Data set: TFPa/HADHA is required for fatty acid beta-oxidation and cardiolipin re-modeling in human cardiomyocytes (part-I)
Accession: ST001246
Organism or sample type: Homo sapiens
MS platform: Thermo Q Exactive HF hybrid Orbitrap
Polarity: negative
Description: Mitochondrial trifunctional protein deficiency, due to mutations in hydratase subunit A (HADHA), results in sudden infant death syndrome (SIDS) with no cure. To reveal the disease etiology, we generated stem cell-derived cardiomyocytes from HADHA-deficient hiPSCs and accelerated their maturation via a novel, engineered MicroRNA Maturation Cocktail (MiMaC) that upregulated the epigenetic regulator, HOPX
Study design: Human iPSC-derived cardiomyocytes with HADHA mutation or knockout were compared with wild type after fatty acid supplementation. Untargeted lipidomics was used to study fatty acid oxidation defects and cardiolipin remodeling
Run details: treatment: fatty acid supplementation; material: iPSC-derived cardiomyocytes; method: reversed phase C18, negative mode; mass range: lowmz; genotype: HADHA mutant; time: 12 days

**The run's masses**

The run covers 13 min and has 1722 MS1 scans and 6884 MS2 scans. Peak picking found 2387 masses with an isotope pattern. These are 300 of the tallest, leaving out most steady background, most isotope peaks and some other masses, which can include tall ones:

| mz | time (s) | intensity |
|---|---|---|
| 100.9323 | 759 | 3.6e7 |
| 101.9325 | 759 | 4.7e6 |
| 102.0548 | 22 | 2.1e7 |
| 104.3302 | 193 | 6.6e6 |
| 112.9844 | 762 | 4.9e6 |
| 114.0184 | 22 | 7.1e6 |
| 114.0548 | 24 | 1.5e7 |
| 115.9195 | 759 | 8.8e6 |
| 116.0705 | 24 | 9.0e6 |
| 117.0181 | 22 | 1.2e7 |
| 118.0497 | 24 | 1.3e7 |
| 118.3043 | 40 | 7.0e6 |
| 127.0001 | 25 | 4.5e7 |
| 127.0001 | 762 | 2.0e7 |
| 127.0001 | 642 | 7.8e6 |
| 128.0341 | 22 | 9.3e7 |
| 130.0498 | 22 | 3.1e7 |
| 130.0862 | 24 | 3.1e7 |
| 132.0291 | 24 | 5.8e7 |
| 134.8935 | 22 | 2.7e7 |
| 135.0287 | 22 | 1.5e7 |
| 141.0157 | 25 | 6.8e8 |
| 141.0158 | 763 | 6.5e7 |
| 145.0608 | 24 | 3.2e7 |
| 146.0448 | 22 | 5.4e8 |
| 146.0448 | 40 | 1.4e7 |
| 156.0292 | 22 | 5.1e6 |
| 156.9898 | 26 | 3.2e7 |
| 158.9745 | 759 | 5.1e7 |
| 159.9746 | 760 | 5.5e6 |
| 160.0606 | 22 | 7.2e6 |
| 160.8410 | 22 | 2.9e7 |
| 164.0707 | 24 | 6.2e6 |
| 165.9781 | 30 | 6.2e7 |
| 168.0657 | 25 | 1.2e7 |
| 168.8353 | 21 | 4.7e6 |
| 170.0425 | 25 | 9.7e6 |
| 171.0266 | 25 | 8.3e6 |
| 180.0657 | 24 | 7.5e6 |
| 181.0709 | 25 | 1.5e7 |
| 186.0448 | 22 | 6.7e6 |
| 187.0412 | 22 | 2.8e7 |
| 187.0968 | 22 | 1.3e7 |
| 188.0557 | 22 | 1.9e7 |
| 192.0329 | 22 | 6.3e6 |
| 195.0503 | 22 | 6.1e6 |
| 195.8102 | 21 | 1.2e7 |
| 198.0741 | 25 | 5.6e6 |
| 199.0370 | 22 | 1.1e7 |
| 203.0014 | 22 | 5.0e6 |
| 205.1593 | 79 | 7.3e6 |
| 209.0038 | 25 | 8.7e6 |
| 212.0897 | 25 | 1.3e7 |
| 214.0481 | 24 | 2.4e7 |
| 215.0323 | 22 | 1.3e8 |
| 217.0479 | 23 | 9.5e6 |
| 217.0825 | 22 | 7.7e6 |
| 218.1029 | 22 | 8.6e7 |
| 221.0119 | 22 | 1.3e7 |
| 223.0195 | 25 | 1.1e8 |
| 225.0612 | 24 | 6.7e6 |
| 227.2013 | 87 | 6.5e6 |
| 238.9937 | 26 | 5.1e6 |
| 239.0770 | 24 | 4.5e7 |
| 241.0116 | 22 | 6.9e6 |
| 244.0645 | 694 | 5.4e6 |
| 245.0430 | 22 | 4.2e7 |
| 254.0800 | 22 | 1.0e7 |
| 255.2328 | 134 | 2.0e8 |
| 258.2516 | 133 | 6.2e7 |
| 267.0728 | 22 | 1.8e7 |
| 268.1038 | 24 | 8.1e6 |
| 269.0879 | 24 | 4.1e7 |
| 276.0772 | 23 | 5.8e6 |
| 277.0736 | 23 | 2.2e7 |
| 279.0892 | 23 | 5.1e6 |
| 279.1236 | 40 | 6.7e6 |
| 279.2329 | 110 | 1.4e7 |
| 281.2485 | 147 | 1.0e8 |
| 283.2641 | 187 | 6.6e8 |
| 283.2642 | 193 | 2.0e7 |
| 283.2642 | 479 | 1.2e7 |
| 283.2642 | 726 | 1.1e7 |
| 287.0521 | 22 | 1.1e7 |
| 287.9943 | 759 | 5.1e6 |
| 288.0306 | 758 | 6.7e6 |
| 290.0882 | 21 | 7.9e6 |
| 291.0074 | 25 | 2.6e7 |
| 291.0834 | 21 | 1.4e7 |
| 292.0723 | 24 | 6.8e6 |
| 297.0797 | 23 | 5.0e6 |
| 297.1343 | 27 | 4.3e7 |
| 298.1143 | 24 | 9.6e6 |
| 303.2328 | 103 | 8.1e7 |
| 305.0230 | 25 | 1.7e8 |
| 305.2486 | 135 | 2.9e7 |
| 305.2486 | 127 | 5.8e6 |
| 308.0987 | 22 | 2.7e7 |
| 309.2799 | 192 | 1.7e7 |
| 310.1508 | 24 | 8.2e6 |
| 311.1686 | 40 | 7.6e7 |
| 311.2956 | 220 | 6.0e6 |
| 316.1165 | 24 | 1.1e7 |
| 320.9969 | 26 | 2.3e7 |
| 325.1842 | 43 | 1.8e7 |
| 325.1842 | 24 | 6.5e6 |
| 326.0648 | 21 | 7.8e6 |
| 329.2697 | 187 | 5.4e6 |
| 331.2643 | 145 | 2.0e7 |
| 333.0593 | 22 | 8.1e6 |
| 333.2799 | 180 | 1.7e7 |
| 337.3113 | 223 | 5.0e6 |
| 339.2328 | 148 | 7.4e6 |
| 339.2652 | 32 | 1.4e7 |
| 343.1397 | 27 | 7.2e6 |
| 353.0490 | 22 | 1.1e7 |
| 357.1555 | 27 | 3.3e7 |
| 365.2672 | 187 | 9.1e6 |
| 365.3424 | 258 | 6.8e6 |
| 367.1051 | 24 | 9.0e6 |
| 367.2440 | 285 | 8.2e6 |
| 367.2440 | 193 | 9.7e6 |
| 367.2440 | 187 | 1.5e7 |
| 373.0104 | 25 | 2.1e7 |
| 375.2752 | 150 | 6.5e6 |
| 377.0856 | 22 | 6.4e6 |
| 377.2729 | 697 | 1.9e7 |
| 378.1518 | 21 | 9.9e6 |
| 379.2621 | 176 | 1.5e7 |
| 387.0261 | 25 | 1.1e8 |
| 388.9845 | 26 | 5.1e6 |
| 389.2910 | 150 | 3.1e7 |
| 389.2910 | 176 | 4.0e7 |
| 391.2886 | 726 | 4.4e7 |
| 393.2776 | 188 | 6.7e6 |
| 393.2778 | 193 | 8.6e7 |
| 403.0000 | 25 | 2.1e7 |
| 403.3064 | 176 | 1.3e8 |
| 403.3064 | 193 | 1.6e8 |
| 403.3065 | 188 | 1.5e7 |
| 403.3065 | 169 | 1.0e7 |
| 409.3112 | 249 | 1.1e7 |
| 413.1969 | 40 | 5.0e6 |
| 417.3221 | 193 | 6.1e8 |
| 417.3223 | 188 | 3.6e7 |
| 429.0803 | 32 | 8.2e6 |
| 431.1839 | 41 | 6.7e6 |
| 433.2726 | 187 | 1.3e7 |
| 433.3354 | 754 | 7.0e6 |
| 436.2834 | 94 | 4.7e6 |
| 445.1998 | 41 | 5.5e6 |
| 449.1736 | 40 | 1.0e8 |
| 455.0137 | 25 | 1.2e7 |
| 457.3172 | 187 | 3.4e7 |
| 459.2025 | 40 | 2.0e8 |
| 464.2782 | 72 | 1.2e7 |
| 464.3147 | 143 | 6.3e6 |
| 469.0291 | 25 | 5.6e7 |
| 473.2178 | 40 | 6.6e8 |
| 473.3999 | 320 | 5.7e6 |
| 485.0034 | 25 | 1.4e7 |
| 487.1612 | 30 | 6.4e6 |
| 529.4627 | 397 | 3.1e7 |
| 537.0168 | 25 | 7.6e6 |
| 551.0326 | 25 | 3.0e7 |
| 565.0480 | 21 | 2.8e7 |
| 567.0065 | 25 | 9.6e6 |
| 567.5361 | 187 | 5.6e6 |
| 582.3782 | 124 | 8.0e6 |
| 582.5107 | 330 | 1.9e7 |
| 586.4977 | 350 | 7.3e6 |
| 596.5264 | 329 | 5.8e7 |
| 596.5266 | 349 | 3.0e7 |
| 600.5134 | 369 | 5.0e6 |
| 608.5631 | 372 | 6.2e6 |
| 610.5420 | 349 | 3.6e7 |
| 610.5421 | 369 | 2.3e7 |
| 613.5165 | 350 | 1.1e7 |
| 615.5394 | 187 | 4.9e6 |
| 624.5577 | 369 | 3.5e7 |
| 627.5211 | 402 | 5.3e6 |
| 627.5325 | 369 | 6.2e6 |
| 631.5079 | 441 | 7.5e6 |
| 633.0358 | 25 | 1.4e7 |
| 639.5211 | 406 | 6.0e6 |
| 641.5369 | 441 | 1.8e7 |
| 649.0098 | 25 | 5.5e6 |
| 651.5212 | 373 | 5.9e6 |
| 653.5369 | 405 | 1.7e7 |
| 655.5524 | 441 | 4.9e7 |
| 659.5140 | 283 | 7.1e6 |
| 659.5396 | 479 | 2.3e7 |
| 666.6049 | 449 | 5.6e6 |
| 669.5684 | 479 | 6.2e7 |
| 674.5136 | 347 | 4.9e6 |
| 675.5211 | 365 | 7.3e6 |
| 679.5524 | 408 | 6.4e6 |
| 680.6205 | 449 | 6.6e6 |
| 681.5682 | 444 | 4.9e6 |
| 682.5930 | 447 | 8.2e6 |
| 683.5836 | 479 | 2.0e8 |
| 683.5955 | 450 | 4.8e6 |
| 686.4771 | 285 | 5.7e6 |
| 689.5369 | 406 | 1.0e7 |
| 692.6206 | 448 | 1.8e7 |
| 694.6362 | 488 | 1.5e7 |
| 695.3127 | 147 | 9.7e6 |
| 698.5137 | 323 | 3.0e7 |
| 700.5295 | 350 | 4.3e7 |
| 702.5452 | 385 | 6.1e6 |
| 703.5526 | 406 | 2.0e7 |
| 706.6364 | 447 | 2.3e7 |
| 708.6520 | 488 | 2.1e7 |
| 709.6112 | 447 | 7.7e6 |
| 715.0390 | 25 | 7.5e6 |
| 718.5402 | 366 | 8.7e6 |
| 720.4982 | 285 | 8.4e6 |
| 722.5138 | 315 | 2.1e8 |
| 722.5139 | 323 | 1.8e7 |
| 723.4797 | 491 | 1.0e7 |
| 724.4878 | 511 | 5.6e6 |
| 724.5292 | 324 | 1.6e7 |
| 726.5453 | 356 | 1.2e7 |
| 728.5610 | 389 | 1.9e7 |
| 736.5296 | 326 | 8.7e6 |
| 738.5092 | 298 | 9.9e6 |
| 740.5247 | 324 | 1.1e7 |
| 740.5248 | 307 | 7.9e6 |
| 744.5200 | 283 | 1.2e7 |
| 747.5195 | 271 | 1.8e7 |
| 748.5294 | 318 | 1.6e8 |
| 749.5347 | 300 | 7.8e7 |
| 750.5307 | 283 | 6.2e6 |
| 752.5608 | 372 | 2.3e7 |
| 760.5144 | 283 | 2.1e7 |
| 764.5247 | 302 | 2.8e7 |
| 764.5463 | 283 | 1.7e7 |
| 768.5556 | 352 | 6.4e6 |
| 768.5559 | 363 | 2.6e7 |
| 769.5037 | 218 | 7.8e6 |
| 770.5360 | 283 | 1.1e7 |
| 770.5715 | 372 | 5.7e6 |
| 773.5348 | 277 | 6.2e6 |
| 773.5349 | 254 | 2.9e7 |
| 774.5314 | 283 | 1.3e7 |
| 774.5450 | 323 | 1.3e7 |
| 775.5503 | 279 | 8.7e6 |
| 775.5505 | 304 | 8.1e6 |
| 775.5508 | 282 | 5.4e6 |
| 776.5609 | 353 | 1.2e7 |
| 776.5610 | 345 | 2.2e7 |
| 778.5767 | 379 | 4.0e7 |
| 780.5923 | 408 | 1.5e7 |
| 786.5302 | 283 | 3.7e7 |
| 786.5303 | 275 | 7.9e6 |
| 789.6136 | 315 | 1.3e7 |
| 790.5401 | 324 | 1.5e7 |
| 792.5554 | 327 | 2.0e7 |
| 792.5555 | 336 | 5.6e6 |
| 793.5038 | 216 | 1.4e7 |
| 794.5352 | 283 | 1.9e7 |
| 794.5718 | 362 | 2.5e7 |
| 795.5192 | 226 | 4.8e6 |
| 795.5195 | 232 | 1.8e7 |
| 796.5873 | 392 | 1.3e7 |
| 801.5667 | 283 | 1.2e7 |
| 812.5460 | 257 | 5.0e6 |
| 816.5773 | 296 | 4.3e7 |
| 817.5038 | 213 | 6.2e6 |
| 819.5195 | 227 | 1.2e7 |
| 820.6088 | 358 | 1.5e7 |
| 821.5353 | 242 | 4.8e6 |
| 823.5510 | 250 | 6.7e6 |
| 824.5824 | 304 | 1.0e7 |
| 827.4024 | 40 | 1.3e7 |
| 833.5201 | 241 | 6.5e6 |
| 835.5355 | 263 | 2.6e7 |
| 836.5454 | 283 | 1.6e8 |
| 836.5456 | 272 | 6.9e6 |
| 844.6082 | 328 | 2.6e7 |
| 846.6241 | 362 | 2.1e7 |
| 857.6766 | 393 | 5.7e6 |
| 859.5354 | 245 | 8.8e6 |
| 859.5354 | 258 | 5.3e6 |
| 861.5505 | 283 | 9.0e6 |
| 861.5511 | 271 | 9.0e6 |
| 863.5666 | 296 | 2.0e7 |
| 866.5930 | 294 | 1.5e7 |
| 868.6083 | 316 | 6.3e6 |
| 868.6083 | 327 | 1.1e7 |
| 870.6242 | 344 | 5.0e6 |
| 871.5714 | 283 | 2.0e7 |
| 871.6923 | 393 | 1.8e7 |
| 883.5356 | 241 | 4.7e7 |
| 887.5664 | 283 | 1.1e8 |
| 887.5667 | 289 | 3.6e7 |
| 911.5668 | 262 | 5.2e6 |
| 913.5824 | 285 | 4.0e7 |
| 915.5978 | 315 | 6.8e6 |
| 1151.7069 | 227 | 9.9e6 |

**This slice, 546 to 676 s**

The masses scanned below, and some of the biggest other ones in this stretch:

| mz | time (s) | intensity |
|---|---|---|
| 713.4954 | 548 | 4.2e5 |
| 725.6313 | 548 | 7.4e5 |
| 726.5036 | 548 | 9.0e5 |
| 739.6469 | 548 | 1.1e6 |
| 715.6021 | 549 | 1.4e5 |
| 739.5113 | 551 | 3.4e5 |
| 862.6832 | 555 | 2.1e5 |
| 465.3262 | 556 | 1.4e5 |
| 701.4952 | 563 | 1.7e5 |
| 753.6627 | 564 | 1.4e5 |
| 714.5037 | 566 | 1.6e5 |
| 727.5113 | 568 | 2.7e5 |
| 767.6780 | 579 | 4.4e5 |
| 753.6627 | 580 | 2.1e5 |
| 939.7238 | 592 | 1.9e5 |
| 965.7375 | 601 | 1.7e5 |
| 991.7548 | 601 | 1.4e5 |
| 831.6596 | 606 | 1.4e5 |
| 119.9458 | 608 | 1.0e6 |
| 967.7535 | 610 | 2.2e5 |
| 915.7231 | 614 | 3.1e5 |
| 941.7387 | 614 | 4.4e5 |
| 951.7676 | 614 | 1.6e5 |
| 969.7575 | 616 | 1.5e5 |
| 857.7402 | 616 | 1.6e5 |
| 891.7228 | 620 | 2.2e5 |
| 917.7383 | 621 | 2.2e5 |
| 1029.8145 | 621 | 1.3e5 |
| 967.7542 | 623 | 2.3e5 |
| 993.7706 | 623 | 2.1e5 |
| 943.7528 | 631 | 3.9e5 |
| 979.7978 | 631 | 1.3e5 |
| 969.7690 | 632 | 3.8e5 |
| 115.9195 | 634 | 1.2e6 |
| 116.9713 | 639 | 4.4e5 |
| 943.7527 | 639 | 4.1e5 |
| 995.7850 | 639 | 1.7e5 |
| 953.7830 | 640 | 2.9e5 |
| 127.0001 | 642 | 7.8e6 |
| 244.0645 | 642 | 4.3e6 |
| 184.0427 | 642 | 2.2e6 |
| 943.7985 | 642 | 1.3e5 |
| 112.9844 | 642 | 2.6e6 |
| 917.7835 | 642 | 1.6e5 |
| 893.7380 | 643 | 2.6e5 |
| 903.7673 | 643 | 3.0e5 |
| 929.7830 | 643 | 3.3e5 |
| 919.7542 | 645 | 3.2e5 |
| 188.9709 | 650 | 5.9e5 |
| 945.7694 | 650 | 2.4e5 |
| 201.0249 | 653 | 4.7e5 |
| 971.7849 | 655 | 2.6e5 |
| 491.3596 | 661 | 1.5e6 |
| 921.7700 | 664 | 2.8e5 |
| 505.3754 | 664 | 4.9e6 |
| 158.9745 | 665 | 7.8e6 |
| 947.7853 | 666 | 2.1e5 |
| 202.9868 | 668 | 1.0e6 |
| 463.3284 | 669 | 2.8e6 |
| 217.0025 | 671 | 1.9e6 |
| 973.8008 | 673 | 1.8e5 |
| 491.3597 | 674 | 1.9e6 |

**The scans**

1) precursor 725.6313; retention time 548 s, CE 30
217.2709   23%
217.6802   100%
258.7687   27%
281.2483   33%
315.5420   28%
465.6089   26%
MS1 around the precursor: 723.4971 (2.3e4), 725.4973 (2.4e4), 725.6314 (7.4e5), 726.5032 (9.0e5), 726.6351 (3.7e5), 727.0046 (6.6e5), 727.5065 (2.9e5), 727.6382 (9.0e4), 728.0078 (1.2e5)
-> Tentative composition C44H85O7-. A better scan would help confirm this. Much of the strong signal is not assigned to this ion.

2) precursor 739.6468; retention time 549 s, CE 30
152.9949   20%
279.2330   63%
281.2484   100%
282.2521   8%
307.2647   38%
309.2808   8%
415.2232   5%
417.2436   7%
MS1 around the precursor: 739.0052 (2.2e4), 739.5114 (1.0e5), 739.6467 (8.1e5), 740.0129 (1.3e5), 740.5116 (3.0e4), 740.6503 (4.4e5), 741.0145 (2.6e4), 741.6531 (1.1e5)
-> Comes out with scan 1, and together they fit one molecule, C43H84O5, as [M+HCOO]- there and [M+CH3COO]- here. The ion is then C45H87O7-.
Annotated peaks:
  279.2330 = C18H31O2-
  281.2484 = C18H33O2-
  307.2647 = C20H35O2-

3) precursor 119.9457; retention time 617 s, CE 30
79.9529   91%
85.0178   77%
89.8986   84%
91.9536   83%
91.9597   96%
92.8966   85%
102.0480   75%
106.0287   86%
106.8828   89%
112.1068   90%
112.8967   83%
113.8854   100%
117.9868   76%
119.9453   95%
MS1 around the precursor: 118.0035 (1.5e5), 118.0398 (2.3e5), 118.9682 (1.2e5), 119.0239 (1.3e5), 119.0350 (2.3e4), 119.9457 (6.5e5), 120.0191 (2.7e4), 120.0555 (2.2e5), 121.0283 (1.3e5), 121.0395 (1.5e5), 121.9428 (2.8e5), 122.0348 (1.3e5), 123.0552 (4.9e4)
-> Likely inorganic or metal-containing ion.

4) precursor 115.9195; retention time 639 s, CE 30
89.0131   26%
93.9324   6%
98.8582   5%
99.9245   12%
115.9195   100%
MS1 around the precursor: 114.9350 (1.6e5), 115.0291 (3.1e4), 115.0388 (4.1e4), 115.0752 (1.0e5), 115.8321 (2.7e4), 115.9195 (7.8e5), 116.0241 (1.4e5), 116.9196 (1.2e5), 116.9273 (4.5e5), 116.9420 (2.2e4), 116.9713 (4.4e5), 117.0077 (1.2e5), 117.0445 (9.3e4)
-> Likely inorganic or metal-containing ion.

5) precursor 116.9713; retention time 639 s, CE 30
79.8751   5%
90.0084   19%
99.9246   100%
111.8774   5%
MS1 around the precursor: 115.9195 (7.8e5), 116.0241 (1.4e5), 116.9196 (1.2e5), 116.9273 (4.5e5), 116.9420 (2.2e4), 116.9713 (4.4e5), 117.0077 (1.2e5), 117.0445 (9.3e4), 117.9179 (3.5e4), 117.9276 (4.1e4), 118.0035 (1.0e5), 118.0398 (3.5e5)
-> Likely inorganic or metal-containing ion. The spectrum may be mixed.

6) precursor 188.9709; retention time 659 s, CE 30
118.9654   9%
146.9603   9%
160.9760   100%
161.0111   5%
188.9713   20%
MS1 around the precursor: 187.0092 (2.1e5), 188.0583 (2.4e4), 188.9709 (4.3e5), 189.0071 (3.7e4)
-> Likely inorganic or metal-containing ion.

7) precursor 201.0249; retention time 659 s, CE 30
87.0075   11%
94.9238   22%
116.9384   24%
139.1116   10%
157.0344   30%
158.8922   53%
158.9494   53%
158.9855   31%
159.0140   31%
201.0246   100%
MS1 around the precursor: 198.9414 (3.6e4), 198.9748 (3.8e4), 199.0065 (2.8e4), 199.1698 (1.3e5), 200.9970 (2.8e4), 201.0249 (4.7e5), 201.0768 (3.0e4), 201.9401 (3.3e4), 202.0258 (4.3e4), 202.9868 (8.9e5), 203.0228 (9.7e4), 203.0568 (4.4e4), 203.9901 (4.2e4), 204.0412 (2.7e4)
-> Likely inorganic or metal-containing ion.

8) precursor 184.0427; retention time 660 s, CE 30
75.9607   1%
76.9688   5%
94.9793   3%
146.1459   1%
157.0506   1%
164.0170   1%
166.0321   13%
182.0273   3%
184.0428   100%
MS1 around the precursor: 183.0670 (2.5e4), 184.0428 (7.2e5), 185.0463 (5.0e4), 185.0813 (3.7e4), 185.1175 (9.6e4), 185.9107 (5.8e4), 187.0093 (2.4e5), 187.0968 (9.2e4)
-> Neutral losses: H2O to 166.0321. Formula: undetermined. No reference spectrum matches.

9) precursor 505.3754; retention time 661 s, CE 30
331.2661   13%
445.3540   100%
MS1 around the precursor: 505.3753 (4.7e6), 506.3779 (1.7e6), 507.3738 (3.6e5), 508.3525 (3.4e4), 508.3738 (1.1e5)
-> Tentative composition C27H53O8-.
Annotated peaks:
  445.3540 = C25H49O6- (C2H4O2 lost)

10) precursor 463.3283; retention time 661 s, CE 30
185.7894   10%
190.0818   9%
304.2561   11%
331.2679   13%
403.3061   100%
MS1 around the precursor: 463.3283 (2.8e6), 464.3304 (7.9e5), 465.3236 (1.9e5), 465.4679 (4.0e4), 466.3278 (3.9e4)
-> Tentative composition C24H47O8-. Class: Fatty Acyls.
Annotated peaks:
  403.3061 = C22H43O6- (C2H4O2 lost)
Ranked candidates for C22H44O6 [M+CH3COO]-:
  0.22 2-hexadecoxy-6-(hydroxymethyl)oxane-3,4,5-triol, CCCCCCCCCCCCCCCCOC1OC(CO)C(O)C(O)C1O
  0.78 other

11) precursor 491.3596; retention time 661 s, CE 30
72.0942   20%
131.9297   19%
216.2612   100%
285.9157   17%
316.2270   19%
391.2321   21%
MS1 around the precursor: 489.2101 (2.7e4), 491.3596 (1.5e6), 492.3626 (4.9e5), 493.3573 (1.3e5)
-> Tentative composition C26H51O8-. A better scan would help confirm this. Much of the strong signal is not assigned to this ion.

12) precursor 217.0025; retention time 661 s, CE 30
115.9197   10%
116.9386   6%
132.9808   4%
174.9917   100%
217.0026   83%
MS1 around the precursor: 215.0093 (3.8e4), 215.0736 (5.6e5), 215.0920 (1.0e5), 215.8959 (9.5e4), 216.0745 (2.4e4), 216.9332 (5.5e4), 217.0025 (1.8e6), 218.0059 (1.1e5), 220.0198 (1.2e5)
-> Likely inorganic or metal-containing ion. A better scan would help confirm this.

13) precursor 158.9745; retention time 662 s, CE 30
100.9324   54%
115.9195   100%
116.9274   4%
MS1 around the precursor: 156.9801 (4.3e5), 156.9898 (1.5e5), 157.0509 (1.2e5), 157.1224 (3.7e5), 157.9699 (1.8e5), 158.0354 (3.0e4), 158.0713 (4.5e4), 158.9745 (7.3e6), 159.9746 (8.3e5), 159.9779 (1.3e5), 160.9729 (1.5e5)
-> Likely inorganic or metal-containing ion.

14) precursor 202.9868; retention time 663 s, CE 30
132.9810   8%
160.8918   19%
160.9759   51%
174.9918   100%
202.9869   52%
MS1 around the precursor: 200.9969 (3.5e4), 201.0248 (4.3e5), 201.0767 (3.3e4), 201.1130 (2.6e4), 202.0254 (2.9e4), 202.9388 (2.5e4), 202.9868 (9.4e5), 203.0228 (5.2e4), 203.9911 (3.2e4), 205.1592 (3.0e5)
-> Neutral losses: CO to 174.9918, C2H2O to 160.9759. Ranked ion formulas (unconfirmed): C5H4N2O5P-, score 0.70. Assuming C5H4N2O5P-: assigned ions: 174.9918 C4H4N2O4P-, 160.9759 C3H2N2O4P-, 132.9810 C2H2N2O3P-. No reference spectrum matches.

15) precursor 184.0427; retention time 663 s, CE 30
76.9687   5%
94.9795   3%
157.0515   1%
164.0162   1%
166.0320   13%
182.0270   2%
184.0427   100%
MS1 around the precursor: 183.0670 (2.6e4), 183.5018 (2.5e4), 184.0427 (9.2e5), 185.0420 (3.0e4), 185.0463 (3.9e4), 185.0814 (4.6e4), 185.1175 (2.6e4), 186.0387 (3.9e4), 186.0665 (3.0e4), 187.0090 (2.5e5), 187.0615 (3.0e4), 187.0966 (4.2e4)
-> Neutral losses: H2O to 166.0320. Formula: undetermined. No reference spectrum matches.

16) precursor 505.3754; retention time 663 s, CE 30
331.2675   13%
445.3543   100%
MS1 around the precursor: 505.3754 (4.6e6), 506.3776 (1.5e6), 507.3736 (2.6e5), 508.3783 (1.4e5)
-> Tentative composition C27H53O8-.
Annotated peaks:
  445.3543 = C25H49O6- (C2H4O2 lost)

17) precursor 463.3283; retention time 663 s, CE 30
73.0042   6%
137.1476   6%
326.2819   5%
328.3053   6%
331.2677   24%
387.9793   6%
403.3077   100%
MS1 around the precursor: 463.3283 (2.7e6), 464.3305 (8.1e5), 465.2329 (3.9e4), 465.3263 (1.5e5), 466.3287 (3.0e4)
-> Tentative composition C24H47O8-.

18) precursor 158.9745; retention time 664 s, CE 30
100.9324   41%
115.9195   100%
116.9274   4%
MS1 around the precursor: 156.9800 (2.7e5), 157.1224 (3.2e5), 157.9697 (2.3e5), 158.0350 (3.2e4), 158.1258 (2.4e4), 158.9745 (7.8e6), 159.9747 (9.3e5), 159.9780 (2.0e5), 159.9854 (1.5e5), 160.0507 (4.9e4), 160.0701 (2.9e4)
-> Likely inorganic or metal-containing ion.

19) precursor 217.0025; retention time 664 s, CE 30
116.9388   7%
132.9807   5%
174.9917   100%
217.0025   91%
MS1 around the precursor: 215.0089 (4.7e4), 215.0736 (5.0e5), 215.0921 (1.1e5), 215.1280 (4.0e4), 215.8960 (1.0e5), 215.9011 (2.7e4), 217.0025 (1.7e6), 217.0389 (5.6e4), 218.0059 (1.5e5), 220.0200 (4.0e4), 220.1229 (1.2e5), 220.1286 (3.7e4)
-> Likely inorganic or metal-containing ion. A better scan would help confirm this.

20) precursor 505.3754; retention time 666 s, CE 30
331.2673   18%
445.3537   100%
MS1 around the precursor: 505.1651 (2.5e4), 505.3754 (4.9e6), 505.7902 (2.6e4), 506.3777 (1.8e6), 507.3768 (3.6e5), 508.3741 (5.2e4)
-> Tentative composition C27H53O8-.
Annotated peaks:
  445.3537 = C25H49O6- (C2H4O2 lost)

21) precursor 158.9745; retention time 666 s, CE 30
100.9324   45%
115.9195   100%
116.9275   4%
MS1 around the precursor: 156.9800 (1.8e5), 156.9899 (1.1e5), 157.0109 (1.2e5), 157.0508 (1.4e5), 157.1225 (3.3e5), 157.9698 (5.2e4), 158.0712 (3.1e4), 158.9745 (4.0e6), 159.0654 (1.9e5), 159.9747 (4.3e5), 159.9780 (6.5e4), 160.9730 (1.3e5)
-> Likely inorganic or metal-containing ion.

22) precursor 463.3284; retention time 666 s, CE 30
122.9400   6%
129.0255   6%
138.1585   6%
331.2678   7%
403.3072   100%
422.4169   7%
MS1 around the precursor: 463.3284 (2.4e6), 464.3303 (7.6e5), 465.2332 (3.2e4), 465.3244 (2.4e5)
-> Tentative composition C24H47O8-.
Annotated peaks:
  403.3072 = C22H43O6- (C2H4O2 lost)
Ranked candidates for C22H44O6 [M+CH3COO]-:
  0.16 2-hexadecoxy-6-(hydroxymethyl)oxane-3,4,5-triol, CCCCCCCCCCCCCCCCOC1OC(CO)C(O)C(O)C1O
  0.84 other

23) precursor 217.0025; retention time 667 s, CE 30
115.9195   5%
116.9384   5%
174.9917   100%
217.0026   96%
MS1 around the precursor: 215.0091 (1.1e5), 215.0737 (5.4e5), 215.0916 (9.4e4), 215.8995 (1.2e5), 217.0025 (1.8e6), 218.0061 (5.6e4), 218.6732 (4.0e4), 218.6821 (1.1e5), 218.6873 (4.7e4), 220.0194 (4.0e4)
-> Likely inorganic or metal-containing ion. A better scan would help confirm this.

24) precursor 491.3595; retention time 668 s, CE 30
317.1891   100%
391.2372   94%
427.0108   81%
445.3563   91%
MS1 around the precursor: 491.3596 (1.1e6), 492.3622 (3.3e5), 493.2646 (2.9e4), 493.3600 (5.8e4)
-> Tentative composition C26H51O8-. A better scan would help confirm this.

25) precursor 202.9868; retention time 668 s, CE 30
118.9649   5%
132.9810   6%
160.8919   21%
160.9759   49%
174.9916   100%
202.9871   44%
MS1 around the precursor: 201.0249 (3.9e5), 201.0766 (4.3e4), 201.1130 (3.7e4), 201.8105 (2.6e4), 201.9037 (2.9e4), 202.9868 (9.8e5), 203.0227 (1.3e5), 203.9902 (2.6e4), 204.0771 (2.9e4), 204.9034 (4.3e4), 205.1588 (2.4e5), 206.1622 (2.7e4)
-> Neutral losses: CO to 174.9916, C2H2O to 160.9759. Ranked ion formulas (unconfirmed): C5H4N2O5P-, score 0.70. Assuming C5H4N2O5P-: assigned product ions: 174.9916 C4H4N2O4P-, 160.9759 C3H2N2O4P-, 132.9810 C2H2N2O3P-. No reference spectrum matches.

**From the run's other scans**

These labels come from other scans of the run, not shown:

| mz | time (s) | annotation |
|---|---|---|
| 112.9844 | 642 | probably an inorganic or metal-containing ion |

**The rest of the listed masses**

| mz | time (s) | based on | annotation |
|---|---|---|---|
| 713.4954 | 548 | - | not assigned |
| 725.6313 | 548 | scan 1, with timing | probably [M+HCOO]- of the molecule that gives 739.6469 (C43H84O5) |
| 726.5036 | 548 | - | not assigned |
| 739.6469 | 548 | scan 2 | C45H87O7-, which with 725.6313 and 715.6021 fits [M+CH3COO]- of C43H84O5 |
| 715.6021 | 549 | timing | probably [M+Cl]- of the molecule that gives 739.6469 (C43H84O5) |
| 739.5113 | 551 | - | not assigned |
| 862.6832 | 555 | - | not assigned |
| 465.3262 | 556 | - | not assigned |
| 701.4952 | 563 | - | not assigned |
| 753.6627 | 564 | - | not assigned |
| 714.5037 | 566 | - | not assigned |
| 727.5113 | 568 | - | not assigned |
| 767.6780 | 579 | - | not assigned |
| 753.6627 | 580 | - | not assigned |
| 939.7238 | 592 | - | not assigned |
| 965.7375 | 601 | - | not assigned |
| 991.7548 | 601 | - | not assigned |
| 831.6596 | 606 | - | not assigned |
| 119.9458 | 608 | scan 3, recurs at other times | probably an inorganic or metal-containing ion (perhaps background, or a peak's tail) |
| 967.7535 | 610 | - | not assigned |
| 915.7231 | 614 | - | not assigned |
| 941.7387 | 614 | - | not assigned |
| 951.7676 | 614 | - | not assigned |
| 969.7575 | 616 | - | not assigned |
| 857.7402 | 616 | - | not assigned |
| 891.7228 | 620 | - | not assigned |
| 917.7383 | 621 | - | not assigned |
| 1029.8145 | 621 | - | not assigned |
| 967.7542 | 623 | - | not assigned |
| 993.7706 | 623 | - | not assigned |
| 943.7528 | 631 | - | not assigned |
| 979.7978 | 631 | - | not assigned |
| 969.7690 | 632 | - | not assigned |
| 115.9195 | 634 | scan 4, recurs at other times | probably an inorganic or metal-containing ion (perhaps background, or a peak's tail) |
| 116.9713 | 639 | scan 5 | probably an inorganic or metal-containing ion |
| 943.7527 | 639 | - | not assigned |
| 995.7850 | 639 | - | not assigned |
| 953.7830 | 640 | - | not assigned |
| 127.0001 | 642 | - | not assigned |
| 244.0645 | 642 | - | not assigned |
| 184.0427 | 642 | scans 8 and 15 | not assigned |
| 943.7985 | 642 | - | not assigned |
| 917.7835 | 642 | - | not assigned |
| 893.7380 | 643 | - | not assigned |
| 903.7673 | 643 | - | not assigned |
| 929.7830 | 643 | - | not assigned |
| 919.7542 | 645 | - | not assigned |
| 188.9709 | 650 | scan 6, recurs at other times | probably an inorganic or metal-containing ion (perhaps background, or a peak's tail) |
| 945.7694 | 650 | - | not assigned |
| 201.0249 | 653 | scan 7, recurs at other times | probably an inorganic or metal-containing ion (perhaps background, or a peak's tail) |
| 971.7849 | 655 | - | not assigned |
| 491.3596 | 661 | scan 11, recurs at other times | tentatively C26H51O8- (the spectrum may be mixed) (perhaps background, or a peak's tail) |
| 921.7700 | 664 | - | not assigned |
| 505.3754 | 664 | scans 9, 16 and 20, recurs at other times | tentatively C27H53O8- (perhaps background, or a peak's tail) |
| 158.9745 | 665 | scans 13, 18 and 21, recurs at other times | probably an inorganic or metal-containing ion (perhaps background, or a peak's tail) |
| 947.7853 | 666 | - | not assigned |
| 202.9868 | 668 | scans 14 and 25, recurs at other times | not assigned (perhaps background, or a peak's tail) |
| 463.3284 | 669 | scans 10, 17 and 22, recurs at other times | tentatively C24H47O8- (perhaps background, or a peak's tail) |
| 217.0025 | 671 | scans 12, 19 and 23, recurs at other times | probably an inorganic or metal-containing ion (perhaps background, or a peak's tail) |
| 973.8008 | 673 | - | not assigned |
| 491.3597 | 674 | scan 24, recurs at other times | tentatively C26H51O8- (perhaps background, or a peak's tail) |

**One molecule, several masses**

- At 548 s, 3 masses probably come from one molecule, C43H84O5: 739.6469 [M+CH3COO]-, 725.6313 [M+HCOO]- and 715.6021 [M+Cl]-.